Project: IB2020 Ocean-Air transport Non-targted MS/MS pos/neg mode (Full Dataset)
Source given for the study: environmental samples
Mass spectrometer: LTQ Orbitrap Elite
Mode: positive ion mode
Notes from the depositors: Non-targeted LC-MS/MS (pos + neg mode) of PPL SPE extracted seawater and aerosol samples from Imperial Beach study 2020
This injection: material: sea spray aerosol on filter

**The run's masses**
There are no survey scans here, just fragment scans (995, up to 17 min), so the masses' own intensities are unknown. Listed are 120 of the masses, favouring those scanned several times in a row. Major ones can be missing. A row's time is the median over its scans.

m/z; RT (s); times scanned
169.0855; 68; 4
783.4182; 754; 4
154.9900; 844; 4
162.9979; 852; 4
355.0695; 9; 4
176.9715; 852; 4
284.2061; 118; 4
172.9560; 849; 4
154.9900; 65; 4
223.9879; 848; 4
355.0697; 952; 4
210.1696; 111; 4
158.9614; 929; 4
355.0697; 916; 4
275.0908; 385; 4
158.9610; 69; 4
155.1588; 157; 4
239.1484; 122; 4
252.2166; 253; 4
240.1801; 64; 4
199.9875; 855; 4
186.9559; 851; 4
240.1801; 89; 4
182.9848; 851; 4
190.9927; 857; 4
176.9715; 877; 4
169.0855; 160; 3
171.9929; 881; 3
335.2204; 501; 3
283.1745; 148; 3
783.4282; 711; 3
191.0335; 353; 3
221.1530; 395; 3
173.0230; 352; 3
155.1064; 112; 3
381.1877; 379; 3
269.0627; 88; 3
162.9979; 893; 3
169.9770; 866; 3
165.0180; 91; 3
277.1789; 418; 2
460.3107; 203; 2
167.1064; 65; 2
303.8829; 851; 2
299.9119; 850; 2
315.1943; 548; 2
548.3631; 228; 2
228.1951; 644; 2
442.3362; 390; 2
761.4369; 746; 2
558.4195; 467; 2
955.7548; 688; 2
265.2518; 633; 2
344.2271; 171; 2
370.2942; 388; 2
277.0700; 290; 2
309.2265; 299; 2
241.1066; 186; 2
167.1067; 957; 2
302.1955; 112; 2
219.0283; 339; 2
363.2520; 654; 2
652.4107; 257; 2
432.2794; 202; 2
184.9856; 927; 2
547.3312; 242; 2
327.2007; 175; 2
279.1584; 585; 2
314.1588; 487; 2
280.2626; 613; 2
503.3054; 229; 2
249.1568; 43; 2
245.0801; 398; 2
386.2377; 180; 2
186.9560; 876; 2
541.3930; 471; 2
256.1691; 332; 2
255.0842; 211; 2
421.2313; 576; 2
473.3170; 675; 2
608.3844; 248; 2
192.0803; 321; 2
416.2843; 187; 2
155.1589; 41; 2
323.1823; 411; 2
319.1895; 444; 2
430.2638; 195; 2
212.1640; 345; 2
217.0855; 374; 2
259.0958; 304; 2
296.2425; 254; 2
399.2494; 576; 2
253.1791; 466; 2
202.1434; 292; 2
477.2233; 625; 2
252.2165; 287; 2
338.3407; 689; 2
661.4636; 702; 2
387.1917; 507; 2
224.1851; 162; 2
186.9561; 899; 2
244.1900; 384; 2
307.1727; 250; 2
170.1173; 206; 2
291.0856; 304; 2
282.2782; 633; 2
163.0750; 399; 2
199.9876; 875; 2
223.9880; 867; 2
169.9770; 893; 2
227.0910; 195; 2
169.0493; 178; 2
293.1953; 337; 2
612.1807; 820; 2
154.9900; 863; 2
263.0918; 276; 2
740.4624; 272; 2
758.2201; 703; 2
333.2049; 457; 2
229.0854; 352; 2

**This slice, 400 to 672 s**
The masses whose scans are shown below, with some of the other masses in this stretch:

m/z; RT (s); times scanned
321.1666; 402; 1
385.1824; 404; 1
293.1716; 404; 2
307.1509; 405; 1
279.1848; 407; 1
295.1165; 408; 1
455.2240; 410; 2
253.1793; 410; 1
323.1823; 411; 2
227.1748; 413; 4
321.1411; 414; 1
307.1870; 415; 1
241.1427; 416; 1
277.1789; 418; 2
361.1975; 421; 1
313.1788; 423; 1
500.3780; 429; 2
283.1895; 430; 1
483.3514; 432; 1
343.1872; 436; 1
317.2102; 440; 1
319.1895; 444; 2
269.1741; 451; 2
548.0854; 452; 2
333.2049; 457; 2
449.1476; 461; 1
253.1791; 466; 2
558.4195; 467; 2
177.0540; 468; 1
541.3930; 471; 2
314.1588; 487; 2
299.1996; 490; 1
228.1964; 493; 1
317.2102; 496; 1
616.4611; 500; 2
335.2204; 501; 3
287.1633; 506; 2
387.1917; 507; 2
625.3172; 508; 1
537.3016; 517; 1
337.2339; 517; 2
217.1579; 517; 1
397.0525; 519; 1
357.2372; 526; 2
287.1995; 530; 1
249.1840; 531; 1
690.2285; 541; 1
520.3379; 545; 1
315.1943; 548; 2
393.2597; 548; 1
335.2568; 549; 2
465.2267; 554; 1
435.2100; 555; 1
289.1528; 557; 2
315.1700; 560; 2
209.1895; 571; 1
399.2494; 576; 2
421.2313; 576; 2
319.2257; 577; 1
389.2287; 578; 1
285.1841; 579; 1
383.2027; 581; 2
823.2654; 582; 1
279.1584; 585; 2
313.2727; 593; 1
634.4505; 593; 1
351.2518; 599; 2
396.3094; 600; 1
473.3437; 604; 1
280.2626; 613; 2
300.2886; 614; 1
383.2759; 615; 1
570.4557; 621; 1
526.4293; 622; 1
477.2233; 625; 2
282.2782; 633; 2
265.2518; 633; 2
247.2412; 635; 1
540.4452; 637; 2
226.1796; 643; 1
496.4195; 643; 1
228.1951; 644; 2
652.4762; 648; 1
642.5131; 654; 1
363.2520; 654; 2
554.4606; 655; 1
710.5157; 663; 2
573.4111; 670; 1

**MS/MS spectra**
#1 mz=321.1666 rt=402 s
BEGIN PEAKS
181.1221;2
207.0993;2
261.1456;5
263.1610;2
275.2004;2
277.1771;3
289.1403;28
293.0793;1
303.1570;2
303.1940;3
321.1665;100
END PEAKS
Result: Ion C16H26NaO5+, likely [M+Na]+ of C16H26O5; structure open. (p = 0.79).
Peaks: 321.1665 C16H26NaO5+ precursor | 289.1403 C15H22NaO4+ loss of CH4O | 277.1771 C15H26NaO3+ loss of CO2 | 263.1610 C14H24NaO3+ loss of C2H2O2 | 261.1456 C14H22NaO3+ loss of C2H4O2 | 207.0993 C10H16NaO3+ loss of C6H10O2 | 181.1221 C11H17O2+ loss of C5H9NaO3

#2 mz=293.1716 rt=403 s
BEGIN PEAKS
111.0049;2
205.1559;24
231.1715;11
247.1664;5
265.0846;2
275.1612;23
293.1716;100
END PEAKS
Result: Ion C15H26NaO4+, likely [M+Na]+ of C15H26O4; structure open. (p = 0.84).
Peaks: 293.1716 C15H26NaO4+ precursor | 275.1612 C15H24NaO3+ loss of H2O | 247.1664 C14H24NaO2+ loss of CH2O2 | 231.1715 C14H24NaO+ loss of CH2O3 | 205.1559 C12H22NaO+ loss of C3H4O3 | 111.0049 C3H4NaO3+ loss of C12H22O

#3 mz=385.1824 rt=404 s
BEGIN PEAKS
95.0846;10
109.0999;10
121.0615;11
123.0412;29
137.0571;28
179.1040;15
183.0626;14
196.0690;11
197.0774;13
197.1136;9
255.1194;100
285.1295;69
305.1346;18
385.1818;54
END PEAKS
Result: Ion formula probably C17H30NaO8+. (p = 0.75).
Peaks: 385.1818 C17H30NaO8+ precursor | 285.1295 C12H22NaO6+ loss of C5H8O2 | 255.1194 C11H20NaO5+ loss of C6H10O3 | 197.1136 C9H18NaO3+ loss of C8H12O5 | 197.0774 C8H14NaO4+ loss of C9H16O4 | 183.0626 C7H12NaO4+ | 179.1040 C9H16NaO2+ | 137.0571 C6H10NaO2+ | 123.0412 C5H8NaO2+ | 121.0615 C6H10NaO+ | 109.0999 C8H13+ | 95.0846 C7H11+

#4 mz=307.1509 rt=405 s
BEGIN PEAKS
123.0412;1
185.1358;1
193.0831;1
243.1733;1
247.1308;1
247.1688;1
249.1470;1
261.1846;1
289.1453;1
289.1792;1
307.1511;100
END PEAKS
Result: Ion formula probably C15H24NaO5+.

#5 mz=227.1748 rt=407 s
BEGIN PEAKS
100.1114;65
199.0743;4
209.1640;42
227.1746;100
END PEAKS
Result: [M+H]+ of C12H22N2O2; best candidate, uncertain: 1,8-diazacyclotetradecane-2,7-dione, O=C1CCCCC(=O)NCCCCCCN1. (p = 0.63).
Peaks: 227.1746 C12H23N2O2+ precursor | 209.1640 C12H21N2O+ loss of H2O | 100.1114 C6H14N+ loss of C6H9NO2
Possible structures for C12H22N2O2 [M+H]+ (probability): 1,8-diazacyclotetradecane-2,7-dione, O=C1CCCCC(=O)NCCCCCCN1: 0.63 | none of these: 0.37

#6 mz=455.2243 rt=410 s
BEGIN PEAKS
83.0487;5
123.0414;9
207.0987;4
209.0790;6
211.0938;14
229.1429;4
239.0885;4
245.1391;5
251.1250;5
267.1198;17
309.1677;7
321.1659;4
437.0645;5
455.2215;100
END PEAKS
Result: Ion formula probably C21H36NaO9+. (p = 0.73).
Peaks: 455.2215 C21H36NaO9+ precursor | 321.1659 C16H26NaO5+ loss of C5H10O4 | 309.1677 C17H25O5+ | 267.1198 C12H20NaO5+ loss of C9H16O4 | 251.1250 C12H20NaO4+ | 239.0885 C10H16NaO5+ | 229.1429 C12H21O4+ | 211.0938 C9H16NaO4+ | 207.0987 C10H16NaO3+ | 123.0414 C5H8NaO2+ | 83.0487 C5H7O+

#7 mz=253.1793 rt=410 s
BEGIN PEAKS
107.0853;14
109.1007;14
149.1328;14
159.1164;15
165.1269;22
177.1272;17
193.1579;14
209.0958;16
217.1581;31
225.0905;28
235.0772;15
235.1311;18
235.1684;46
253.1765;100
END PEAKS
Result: Neutral losses: H2O to 235.1684, 2 H2O to 217.1581, C2H4O2 to 193.1579. By mass alone: 165.1269 C11H17O+, 109.1007 C8H13+, 107.0853 C8H11+.

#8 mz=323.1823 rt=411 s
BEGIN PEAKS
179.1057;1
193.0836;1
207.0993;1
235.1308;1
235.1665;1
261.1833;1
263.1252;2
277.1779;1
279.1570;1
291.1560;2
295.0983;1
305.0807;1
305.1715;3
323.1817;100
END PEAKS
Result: Ion formula probably C16H28NaO5+. A better scan would help confirm this. (p = 0.78).
Peaks: 323.1817 C16H28NaO5+ precursor | 305.1715 C16H26NaO4+ loss of H2O | 291.1560 C15H24NaO4+ loss of CH4O | 263.1252 C13H20NaO4+ loss of C3H8O | 235.1665 C13H24NaO2+ loss of C3H4O3 | 207.0993 C10H16NaO3+ loss of C6H12O2 | 193.0836 C9H14NaO3+ loss of C7H14O2 | 179.1057 C11H15O2+

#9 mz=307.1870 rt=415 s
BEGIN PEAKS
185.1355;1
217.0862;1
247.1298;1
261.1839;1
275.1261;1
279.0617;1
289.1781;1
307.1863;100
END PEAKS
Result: Ion formula probably C16H28NaO4+. A better scan would help confirm this.

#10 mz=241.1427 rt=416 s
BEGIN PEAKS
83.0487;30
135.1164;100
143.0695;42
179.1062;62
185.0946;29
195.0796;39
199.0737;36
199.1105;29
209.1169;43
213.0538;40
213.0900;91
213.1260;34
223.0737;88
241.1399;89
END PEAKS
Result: Ion formula probably C13H21O4+. A better scan would help confirm this.

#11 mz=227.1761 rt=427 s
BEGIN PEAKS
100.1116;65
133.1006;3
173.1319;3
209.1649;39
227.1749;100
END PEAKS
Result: Neutral losses: H2O to 209.1649. By mass alone: 100.1116 C6H14N+.

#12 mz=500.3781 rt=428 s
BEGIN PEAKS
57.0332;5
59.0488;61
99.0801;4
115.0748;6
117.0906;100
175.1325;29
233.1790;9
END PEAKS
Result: Likely PPG (8), CC(O)COC(C)COC(C)COC(C)COC(C)COC(C)COC(C)COC(C)CO (C24H50O9, [M+NH4]+). (p = 0.72). Likely class: Organooxygen compounds.
Peaks: 175.1325 C9H19O3+ | 117.0906 C6H13O2+ | 115.0748 C6H11O2+ | 99.0801 C6H11O+ | 59.0488 C3H7O+ | 57.0332 C3H5O+
Possible structures for C24H50O9 [M+NH4]+ (probability): PPG (8), CC(O)COC(C)COC(C)COC(C)COC(C)COC(C)COC(C)COC(C)CO: 0.72 | CC(O)COC(C)COC(C)COC(C)COCC(C)OCC(C)OCC(C)OCC(C)O: 0.06 | none of these: 0.22

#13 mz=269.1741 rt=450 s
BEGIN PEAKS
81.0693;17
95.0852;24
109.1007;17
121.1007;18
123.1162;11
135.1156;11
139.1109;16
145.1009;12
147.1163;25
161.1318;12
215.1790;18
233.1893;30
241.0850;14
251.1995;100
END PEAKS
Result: Ion formula C15H25O4+; adduct and structure open.

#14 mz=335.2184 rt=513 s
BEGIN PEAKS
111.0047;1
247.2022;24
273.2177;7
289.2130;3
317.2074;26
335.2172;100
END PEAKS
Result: Ion C18H32NaO4+, likely [M+Na]+ of C18H32O4; structure open. (p = 0.99).
Peaks: 335.2172 C18H32NaO4+ precursor | 317.2074 C18H30NaO3+ loss of H2O | 289.2130 C17H30NaO2+ loss of CH2O2 | 273.2177 C17H30NaO+ loss of CH2O3 | 247.2022 C15H28NaO+ loss of C3H4O3 | 111.0047 C3H4NaO3+

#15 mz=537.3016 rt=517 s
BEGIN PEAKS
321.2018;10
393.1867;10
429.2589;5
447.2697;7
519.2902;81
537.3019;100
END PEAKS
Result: Ion C27H46NaO9+, likely [M+Na]+ of C27H46O9; structure open. (p = 0.97).
Peaks: 537.3019 C27H46NaO9+ precursor | 519.2902 C27H44NaO8+ loss of H2O | 447.2697 C24H40NaO6+ loss of C3H6O3 | 429.2589 C24H38NaO5+ loss of C3H8O4 | 393.1867 C19H30NaO7+ loss of C8H16O2 | 321.2018 C17H30NaO4+

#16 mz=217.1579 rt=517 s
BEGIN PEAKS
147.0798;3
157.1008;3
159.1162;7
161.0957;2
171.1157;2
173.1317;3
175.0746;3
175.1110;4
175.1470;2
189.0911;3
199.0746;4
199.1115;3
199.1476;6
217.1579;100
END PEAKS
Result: Ion formula C15H21O+; adduct and structure open. (p = 1.00).
Peaks: 217.1579 C15H21O+ precursor | 199.1476 C15H19+ loss of H2O | 175.1470 C13H19+ loss of C2H2O | 175.1110 C12H15O+ loss of C3H6 | 173.1317 C13H17+ loss of C2H4O | 171.1157 C13H15+ loss of C2H6O | 161.0957 C11H13O+ loss of C4H8 | 159.1162 C12H15+ loss of C3H6O | 157.1008 C12H13+ loss of C3H8O | 147.0798 C10H11O+ loss of C5H10

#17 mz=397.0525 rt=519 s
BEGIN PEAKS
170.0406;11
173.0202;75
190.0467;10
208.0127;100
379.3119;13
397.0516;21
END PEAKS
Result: C16H11ClF6N2O, seen as [M+H]+; assigned to Fluopyram, O=C(NCCc1ncc(C(F)(F)F)cc1Cl)c1ccccc1C(F)(F)F. (p = 0.94). Likely class: Benzene and substituted derivatives.
Peaks: 397.0516 C16H12ClF6N2O+ precursor | 208.0127 C8H6ClF3N+ (*CCc1ncc(C(F)(F)F)cc1Cl) | 190.0467 C8H7F3NO+ (*NC(=O)c1ccccc1C(F)(F)F) | 173.0202 C8H4F3O+ (*C(=O)c1ccccc1C(F)(F)F) | 170.0406 C8H6F2NO+
Possible structures for C16H11ClF6N2O [M+H]+ (probability): Fluopyram, O=C(NCCc1ncc(C(F)(F)F)cc1Cl)c1ccccc1C(F)(F)F: 0.94 | none of these: 0.06

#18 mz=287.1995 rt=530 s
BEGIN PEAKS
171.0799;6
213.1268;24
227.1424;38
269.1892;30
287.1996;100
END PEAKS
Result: Ion C19H27O2+, likely [M+H]+ of C19H26O2; structure open. (p = 0.93). Likely class: Prenol lipids.
Peaks: 287.1996 C19H27O2+ precursor | 269.1892 C19H25O+ loss of H2O | 227.1424 C16H19O+ loss of C3H8O | 213.1268 C15H17O+ loss of C4H10O | 171.0799 C12H11O+ loss of C7H16O
Possible structures for C19H26O2 [M+H]+ (probability): 19-Nor-4-hydroxyabieta-8,11,13-trien-7-one, CC(C)c1ccc2c(c1)C(=O)CC1C(C)(O)CCCC21C: 0.40 | 1,12-dihydroxy-20-norabieta-5(10),8,11,13-tetraene, CC(C)c1cc2c(cc1O)C1=C(CC2)C(C)(C)CCC1O: 0.10 | COc1cc2c(cc1C(C)C)C=C1C(C)(O)CCCC12C: 0.06 | none of these: 0.44

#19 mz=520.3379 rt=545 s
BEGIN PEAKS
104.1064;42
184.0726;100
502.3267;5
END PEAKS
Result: Level 3: LPC 18:2 | C26H50NO7P | [M+H]+. Double-bond position and branching are not determined.
Peaks: 502.3267 C26H49NO6P+ loss of H2O | 184.0726 C5H15NO4P+ | 104.1064 C5H14NO+

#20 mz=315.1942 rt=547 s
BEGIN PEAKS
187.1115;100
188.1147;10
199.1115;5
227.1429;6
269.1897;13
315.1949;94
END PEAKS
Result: Putatively 1,4a-dimethyl-9-oxo-7-propan-2-yl-3,4,10,10a-tetrahydro-2H-phenanthrene-1-carboxylic acid (C20H26O3, [M+H]+): C1CCC2(C)c3ccc(C(C)C)cc3C(=O)CC2C1(C)C(=O)O. Belongs to Lipids and lipid-like molecules / Prenol lipids.
Peaks: 315.1949 C20H27O3+ precursor | 269.1897 C19H25O+ loss of CH2O2 | 227.1429 C16H19O+ loss of C4H8O2 | 199.1115 C14H15O+ loss of C6H12O2 | 187.1115 C13H15O+ loss of C7H12O2

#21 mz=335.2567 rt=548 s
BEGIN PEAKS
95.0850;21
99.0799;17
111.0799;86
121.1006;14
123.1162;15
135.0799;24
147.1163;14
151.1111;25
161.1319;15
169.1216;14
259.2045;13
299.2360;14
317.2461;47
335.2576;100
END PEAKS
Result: Ion C21H35O3+, likely [M+H]+ of C21H34O3; structure open. (p = 0.90).
Peaks: 335.2576 C21H35O3+ precursor | 317.2461 C21H33O2+ loss of H2O | 299.2360 C21H31O+ loss of 2 H2O | 259.2045 C18H27O+ loss of C3H8O2 | 169.1216 C10H17O2+ loss of C11H18O | 161.1319 C12H17+ loss of C9H18O3 | 151.1111 C10H15O+ loss of C11H20O2 | 147.1163 C11H15+ loss of C10H20O3 | 135.0799 C9H11O+ | 123.1162 C9H15+ | 121.1006 C9H13+ | 111.0799 C7H11O+ | 99.0799 C6H11O+ | 95.0850 C7H11+

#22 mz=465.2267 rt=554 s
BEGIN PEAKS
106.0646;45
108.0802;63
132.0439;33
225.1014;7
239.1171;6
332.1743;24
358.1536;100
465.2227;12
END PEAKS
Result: Ion C29H29N4O2+, likely [M+H]+ of C29H28N4O2; structure open. (p = 0.98). Likely class: Benzene and substituted derivatives.
Peaks: 465.2227 C29H29N4O2+ precursor | 358.1536 C22H20N3O2+ loss of C7H9N | 332.1743 C21H22N3O+ loss of C8H7NO | 239.1171 C15H15N2O+ | 225.1014 C14H13N2O+ | 132.0439 C8H6NO+ | 108.0802 C7H10N+ | 106.0646 C7H8N+

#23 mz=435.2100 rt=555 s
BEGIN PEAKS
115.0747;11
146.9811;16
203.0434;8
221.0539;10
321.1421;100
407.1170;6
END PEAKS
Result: Ion C18H37NaO8P+, likely [M+Na]+ of C18H37O8P; structure open. (p = 0.98). Likely class: Organic phosphoric acids and derivatives.
Peaks: 321.1421 C12H27NaO6P+ loss of C6H10O2 | 221.0539 C6H15NaO5P+ | 203.0434 C6H13NaO4P+ | 146.9811 C2H5NaO4P+ | 115.0747 C6H11O2+
Possible structures for C18H37O8P [M+Na]+ (probability): bis(2-butoxyethyl) 2-(4-oxobutoxy)ethyl phosphate, CCCCOCCOP(=O)(OCCOCCCC)OCCOCCCC=O: 0.11 | CCCCOCCOP(=O)(OCCOCCCC)OCCOC(=O)CCC (in silico): 0.08 | CCCCOCCOP(=O)(OCCOCCCC)OCCOC(=O)C(C)C (in silico): 0.03 | none of these: 0.78

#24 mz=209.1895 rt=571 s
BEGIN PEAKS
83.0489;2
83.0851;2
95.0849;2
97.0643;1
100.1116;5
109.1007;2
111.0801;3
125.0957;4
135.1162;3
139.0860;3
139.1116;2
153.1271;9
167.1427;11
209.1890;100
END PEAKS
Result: Ion formula C14H25O+; adduct and structure open. (p = 1.00). Likely class: Organooxygen compounds.
Peaks: 209.1890 C14H25O+ precursor | 167.1427 C11H19O+ loss of C3H6 | 153.1271 C10H17O+ loss of C4H8 | 139.1116 C9H15O+ loss of C5H10 | 135.1162 C10H15+ loss of C4H10O | 125.0957 C8H13O+ loss of C6H12 | 111.0801 C7H11O+ loss of C7H14 | 109.1007 C8H13+ loss of C6H12O | 97.0643 C6H9O+ loss of C8H16 | 95.0849 C7H11+ loss of C7H14O | 83.0851 C6H11+ loss of C8H14O | 83.0489 C5H7O+ loss of C9H18
Possible structures for C14H26O2 [M+H-H2O]+ (probability): 2,4,7,9-Tetramethyl-5-decyne-4,7-diol, CC(C)CC(C)(O)C#CC(C)(O)CC(C)C: 0.20 | none of these: 0.80

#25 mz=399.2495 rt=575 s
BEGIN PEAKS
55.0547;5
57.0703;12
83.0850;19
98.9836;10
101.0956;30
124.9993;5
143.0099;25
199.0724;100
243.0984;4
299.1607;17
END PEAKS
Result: Neutral formula C18H39O7P ([M+H]+); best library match Tri(butoxyethyl)phosphate, SMILES C(C)CCOCCOP(=O)(OCCOCCCC)OCCOCCCC. Belongs to Organic acids and derivatives / Organic phosphoric acids and derivatives.
Peaks: 299.1607 C12H28O6P+ loss of C6H12O | 243.0984 C8H20O6P+ loss of C10H20O | 199.0724 C6H16O5P+ | 143.0099 C2H8O5P+ | 124.9993 C2H6O4P+ | 101.0956 C6H13O+ | 98.9836 H4O4P+ | 83.0850 C6H11+ | 57.0703 C4H9+

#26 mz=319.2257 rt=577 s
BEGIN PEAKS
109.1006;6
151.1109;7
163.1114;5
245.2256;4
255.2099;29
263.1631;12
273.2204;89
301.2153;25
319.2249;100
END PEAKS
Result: Ion C20H31O3+, likely [M+H]+ of C20H30O3; structure open. (p = 0.78). Likely class: Prenol lipids.
Peaks: 319.2249 C20H31O3+ precursor | 301.2153 C20H29O2+ loss of H2O | 273.2204 C19H29O+ loss of CH2O2 | 263.1631 C16H23O3+ loss of C4H8 | 255.2099 C19H27+ loss of CH2O2 + H2O | 245.2256 C18H29+ loss of C2H2O3 | 163.1114 C11H15O+ loss of C9H16O2 | 151.1109 C10H15O+ loss of C10H16O2 | 109.1006 C8H13+
Possible structures (probability): Isosteviol, CC12CCC3C(CCC4C(C)(C(=O)O)CCCC34C)(CC1=O)C2 as [M+H]+: 0.12 | Steviol, C=C1CC23CCC4C(C)(C(=O)O)CCCC4(C)C2CCC1(O)C3 as [M+H]+: 0.09 | C=C1CCC2C(C)(C(=O)O)CCCC2(C)C1CCC(=CCO)CO as [M+H-H2O]+: 0.07 | CC(C)C1=CC2(O)CCC3C(C)(C)CCCC34C(=O)OC24CC1 as [M+H]+: 0.05 | none of these: 0.67

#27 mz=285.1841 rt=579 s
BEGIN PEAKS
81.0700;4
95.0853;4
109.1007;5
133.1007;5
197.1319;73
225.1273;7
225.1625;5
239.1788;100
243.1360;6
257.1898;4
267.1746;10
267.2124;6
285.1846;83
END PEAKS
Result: Ion formula C19H25O2+; adduct and structure open. (p = 1.00).
Peaks: 285.1846 C19H25O2+ precursor | 257.1898 C18H25O+ loss of CO | 239.1788 C18H23+ loss of CH2O2 | 225.1625 C17H21+ loss of C2H4O2 | 225.1273 C16H17O+ loss of C3H8O | 197.1319 C15H17+ loss of C4H8O2 | 133.1007 C10H13+ loss of C9H12O2 | 109.1007 C8H13+ loss of C11H12O2 | 95.0853 C7H11+ loss of C12H14O2 | 81.0700 C6H9+

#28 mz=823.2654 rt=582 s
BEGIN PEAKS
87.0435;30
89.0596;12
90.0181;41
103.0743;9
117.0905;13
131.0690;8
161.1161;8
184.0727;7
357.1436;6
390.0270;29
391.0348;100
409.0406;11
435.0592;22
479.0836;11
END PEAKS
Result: By mass alone: 161.1161 C8H17O3+, 117.0905 C6H13O2+, 89.0596 C4H9O2+, 87.0435 C4H7O2+.

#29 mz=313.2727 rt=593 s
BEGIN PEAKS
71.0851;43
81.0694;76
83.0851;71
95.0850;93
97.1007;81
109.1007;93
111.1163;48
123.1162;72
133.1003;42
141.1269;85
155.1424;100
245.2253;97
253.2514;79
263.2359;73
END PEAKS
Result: Ion formula C19H37O3+; adduct and structure open. (p = 0.99). Likely class: Fatty Acyls.
Peaks: 263.2359 C18H31O+ | 253.2514 C17H33O+ loss of C2H4O2 | 245.2253 C18H29+ | 155.1424 C10H19O+ loss of C9H18O2 | 141.1269 C9H17O+ loss of C10H20O2 | 133.1003 C10H13+ | 123.1162 C9H15+ loss of C10H22O3 | 111.1163 C8H15+ | 109.1007 C8H13+ | 97.1007 C7H13+ | 95.0850 C7H11+ | 83.0851 C6H11+ | 81.0694 C6H9+ | 71.0851 C5H11+

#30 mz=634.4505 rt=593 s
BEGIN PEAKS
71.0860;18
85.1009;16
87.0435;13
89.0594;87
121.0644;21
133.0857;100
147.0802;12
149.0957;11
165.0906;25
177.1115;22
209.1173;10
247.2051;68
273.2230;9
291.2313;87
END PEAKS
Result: Level 2: Nonoxynol-9 | C33H60O10 | [M+NH4]+ | CCCCCCCCCc1ccc(OCCOCCOCCOCCOCCOCCOCCOCCOCCO)cc1. Belongs to Benzenoids / Phenol ethers.
Peaks: 291.2313 C19H31O2+ (*CCOCCOc1ccc(CCCCCCCCC)cc1) | 247.2051 C17H27O+ (*CCOc1ccc(CCCCCCCCC)cc1) | 209.1173 C12H17O3+ | 177.1115 C8H17O4+ (*CCOCCOCCOCCO) | 165.0906 C10H13O2+ | 149.0957 C10H13O+ | 147.0802 C10H11O+ | 133.0857 C6H13O3+ (*CCOCCOCCO) | 121.0644 C8H9O+ | 89.0594 C4H9O2+ (*CCOCCO) | 87.0435 C4H7O2+ | 85.1009 C6H13+ (*CCCCCC) | 71.0860 C5H11+ (*CCCCC)

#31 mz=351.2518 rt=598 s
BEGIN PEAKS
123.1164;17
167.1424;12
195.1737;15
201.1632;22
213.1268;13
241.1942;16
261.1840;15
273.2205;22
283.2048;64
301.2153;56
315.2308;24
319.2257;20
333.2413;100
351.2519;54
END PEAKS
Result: Ion formula C21H35O4+; adduct and structure open. (p = 1.00). Likely class: Prenol lipids.
Peaks: 351.2519 C21H35O4+ precursor | 333.2413 C21H33O3+ loss of H2O | 319.2257 C20H31O3+ loss of CH4O | 315.2308 C21H31O2+ loss of 2 H2O | 301.2153 C20H29O2+ | 283.2048 C20H27O+ | 273.2205 C19H29O+ loss of C2H6O3 | 261.1840 C17H25O2+ loss of C4H10O2 | 241.1942 C18H25+ | 201.1632 C15H21+ loss of C6H14O4 | 195.1737 C13H23O+ loss of C8H12O3 | 167.1424 C11H19O+ loss of C10H16O3 | 123.1164 C9H15+

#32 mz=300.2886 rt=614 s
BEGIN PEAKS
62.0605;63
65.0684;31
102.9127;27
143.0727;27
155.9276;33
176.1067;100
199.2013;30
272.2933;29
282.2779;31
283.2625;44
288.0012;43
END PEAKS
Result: [M+H]+ of NAE 16:0, C18H37NO2 (rule-based lipid annotation).
Peaks: 283.2625 C18H35O2+ loss of NH3 | 282.2779 C18H36NO+ loss of H2O | 272.2933 C17H38NO+ loss of CO | 62.0605 C2H8NO+

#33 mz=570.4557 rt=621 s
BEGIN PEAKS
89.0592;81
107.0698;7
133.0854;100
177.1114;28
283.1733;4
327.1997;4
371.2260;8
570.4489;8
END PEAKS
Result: Ion C29H64NO9+, likely [M+NH4]+ of C29H60O9; structure open. (p = 0.95). Likely class: Organooxygen compounds.
Peaks: 570.4489 C29H64NO9+ precursor | 371.2260 C16H35O9+ loss of C13H29N | 327.1997 C14H31O8+ | 283.1733 C12H27O7+ | 177.1114 C8H17O4+ | 133.0854 C6H13O3+ | 107.0698 C4H11O3+ | 89.0592 C4H9O2+
Possible structures for C29H60O9 [M+NH4]+ (probability): CCCCCCCCCCCC(C)OCCOCCOCCOCCOCCOCCOCCOCCO: 0.26 | CCCCCCCCCCCCCOCCOCCOCCOCCOCCOCCOCCOCCO: 0.14 | CCCCCCCCCCC(CC)OCCOCCOCCOCCOCCOCCOCCOCCO (in silico): 0.04 | CCCCCCC(CCCCCC)OCCOCCOCCOCCOCCOCCOCCOCCO (in silico): 0.03 | none of these: 0.53

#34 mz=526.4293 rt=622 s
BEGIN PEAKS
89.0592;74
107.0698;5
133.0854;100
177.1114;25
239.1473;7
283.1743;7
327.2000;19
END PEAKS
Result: Ion C27H60NO8+, likely [M+NH4]+ of C27H56O8; structure open. (p = 0.99). Likely class: Organooxygen compounds.
Peaks: 327.2000 C14H31O8+ loss of C13H29N | 283.1743 C12H27O7+ | 239.1473 C10H23O6+ | 107.0698 C4H11O3+
Possible structures for C27H56O8 [M+NH4]+ (probability): CCCCCCCCCCCCCOCCOCCOCCOCCOCCOCCOCCO: 0.19 | CCCCCCCCCCCC(C)OCCOCCOCCOCCOCCOCCOCCO (in silico): 0.10 | none of these: 0.71

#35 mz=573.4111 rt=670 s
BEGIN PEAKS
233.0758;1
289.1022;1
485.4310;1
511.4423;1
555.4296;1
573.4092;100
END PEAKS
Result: Ion formula probably C33H58NaO6+.

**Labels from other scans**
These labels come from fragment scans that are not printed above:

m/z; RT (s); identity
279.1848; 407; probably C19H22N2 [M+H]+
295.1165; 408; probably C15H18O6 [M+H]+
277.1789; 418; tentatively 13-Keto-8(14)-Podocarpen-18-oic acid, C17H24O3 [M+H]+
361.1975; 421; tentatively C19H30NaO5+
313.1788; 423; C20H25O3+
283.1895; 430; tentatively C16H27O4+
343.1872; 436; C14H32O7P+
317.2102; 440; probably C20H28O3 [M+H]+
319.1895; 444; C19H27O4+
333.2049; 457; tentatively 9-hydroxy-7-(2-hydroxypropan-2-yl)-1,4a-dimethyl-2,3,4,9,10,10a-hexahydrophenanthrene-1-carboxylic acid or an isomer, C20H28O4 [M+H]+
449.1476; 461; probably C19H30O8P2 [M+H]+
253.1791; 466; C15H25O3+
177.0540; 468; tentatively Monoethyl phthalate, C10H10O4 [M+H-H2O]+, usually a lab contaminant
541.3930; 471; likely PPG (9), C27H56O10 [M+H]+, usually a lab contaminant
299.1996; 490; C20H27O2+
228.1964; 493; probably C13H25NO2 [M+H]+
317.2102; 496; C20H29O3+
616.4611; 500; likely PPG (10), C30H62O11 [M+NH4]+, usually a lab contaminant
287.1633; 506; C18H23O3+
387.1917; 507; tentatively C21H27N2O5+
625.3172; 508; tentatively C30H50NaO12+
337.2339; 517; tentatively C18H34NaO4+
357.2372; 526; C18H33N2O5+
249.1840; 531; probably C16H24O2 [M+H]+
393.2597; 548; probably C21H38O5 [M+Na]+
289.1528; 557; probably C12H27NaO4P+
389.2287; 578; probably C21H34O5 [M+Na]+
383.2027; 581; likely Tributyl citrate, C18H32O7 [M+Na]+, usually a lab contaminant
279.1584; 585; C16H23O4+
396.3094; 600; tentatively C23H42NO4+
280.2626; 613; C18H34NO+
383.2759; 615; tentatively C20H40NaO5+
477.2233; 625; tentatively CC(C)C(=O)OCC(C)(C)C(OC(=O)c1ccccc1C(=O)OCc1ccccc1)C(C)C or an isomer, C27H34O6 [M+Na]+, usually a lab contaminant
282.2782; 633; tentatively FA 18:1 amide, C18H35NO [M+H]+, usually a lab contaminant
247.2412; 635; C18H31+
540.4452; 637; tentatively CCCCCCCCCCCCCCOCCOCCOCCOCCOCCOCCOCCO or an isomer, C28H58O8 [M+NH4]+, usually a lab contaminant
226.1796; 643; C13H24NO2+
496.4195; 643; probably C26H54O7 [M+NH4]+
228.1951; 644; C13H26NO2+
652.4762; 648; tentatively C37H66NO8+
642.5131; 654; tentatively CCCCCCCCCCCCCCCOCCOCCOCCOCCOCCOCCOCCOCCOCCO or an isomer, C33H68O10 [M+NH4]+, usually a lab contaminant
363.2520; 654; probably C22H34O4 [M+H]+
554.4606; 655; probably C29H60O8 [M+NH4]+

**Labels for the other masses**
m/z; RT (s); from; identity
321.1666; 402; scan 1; probably C16H26O5 [M+Na]+
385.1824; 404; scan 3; tentatively C17H30NaO8+
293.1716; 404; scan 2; probably C15H26O4 [M+Na]+
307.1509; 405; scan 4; tentatively C15H24NaO5+
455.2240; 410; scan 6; tentatively C21H36NaO9+
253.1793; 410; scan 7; not assigned
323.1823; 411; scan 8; tentatively C16H28NaO5+
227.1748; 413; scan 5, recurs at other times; tentatively 1,8-diazacyclotetradecane-2,7-dione, C12H22N2O2 [M+H]+, usually a lab contaminant (perhaps background, or a peak's tail)
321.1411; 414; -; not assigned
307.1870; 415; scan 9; tentatively C16H28NaO4+
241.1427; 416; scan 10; tentatively C13H21O4+
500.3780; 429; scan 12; likely PPG (8), C24H50O9 [M+NH4]+, usually a lab contaminant
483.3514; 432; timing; probably [M+H]+ of the molecule that gives 500.3780 (likely PPG (8)), usually a lab contaminant
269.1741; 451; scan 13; probably C15H25O4+
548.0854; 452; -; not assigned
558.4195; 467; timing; probably [M+NH4]+ of the molecule that gives 541.3930 (likely PPG (9)), usually a lab contaminant
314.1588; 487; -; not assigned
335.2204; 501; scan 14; probably C18H32O4 [M+Na]+
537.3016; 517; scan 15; probably C27H46O9 [M+Na]+
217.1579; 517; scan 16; C15H21O+
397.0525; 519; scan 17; Fluopyram, C16H11ClF6N2O [M+H]+
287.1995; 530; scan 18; probably C19H26O2 [M+H]+
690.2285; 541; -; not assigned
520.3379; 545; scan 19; LPC 18:2, C26H50NO7P [M+H]+
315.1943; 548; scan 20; putatively 1,4a-dimethyl-9-oxo-7-propan-2-yl-3,4,10,10a-tetrahydro-2H-phenanthrene-1-carboxylic acid, C20H26O3 [M+H]+
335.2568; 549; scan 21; probably C21H34O3 [M+H]+
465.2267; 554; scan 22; probably C29H28N4O2 [M+H]+
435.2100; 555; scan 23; probably C18H37O8P [M+Na]+
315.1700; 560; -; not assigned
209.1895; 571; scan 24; C14H25O+
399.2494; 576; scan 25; putatively Tri(butoxyethyl)phosphate, C18H39O7P [M+H]+, usually a lab contaminant
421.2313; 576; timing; probably [M+Na]+ of the molecule that gives 399.2494 (putatively Tri(butoxyethyl)phosphate), usually a lab contaminant
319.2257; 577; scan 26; probably C20H30O3 [M+H]+
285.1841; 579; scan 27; C19H25O2+
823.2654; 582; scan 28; not assigned
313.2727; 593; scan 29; C19H37O3+
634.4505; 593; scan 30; putatively Nonoxynol-9, C33H60O10 [M+NH4]+, usually a lab contaminant
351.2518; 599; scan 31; C21H35O4+
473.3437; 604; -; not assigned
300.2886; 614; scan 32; NAE 16:0, C18H37NO2 [M+H]+
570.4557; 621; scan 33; probably C29H60O9 [M+NH4]+
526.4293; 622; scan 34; probably C27H56O8 [M+NH4]+
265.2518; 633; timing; probably [M+H-NH3]+ of the molecule that gives 282.2782 (tentatively FA 18:1 amide), usually a lab contaminant
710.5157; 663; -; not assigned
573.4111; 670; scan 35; tentatively C33H58NaO6+

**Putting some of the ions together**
- At 429 s, 2 masses probably come from one molecule, likely PPG (8) (C24H50O9), usually a lab contaminant: 500.3780 [M+NH4]+ and 483.3514 [M+H]+.
- At 471 s, 2 masses probably come from one molecule, likely PPG (9) (C27H56O10), usually a lab contaminant: 541.3930 [M+H]+ and 558.4195 [M+NH4]+.
- At 576 s, 2 masses probably come from one molecule, putatively Tri(butoxyethyl)phosphate (C18H39O7P), usually a lab contaminant: 399.2494 [M+H]+ and 421.2313 [M+Na]+.
- At 633 s, 2 masses probably come from one molecule, tentatively FA 18:1 amide (C18H35NO), usually a lab contaminant: 282.2782 [M+H]+ and 265.2518 [M+H-NH3]+.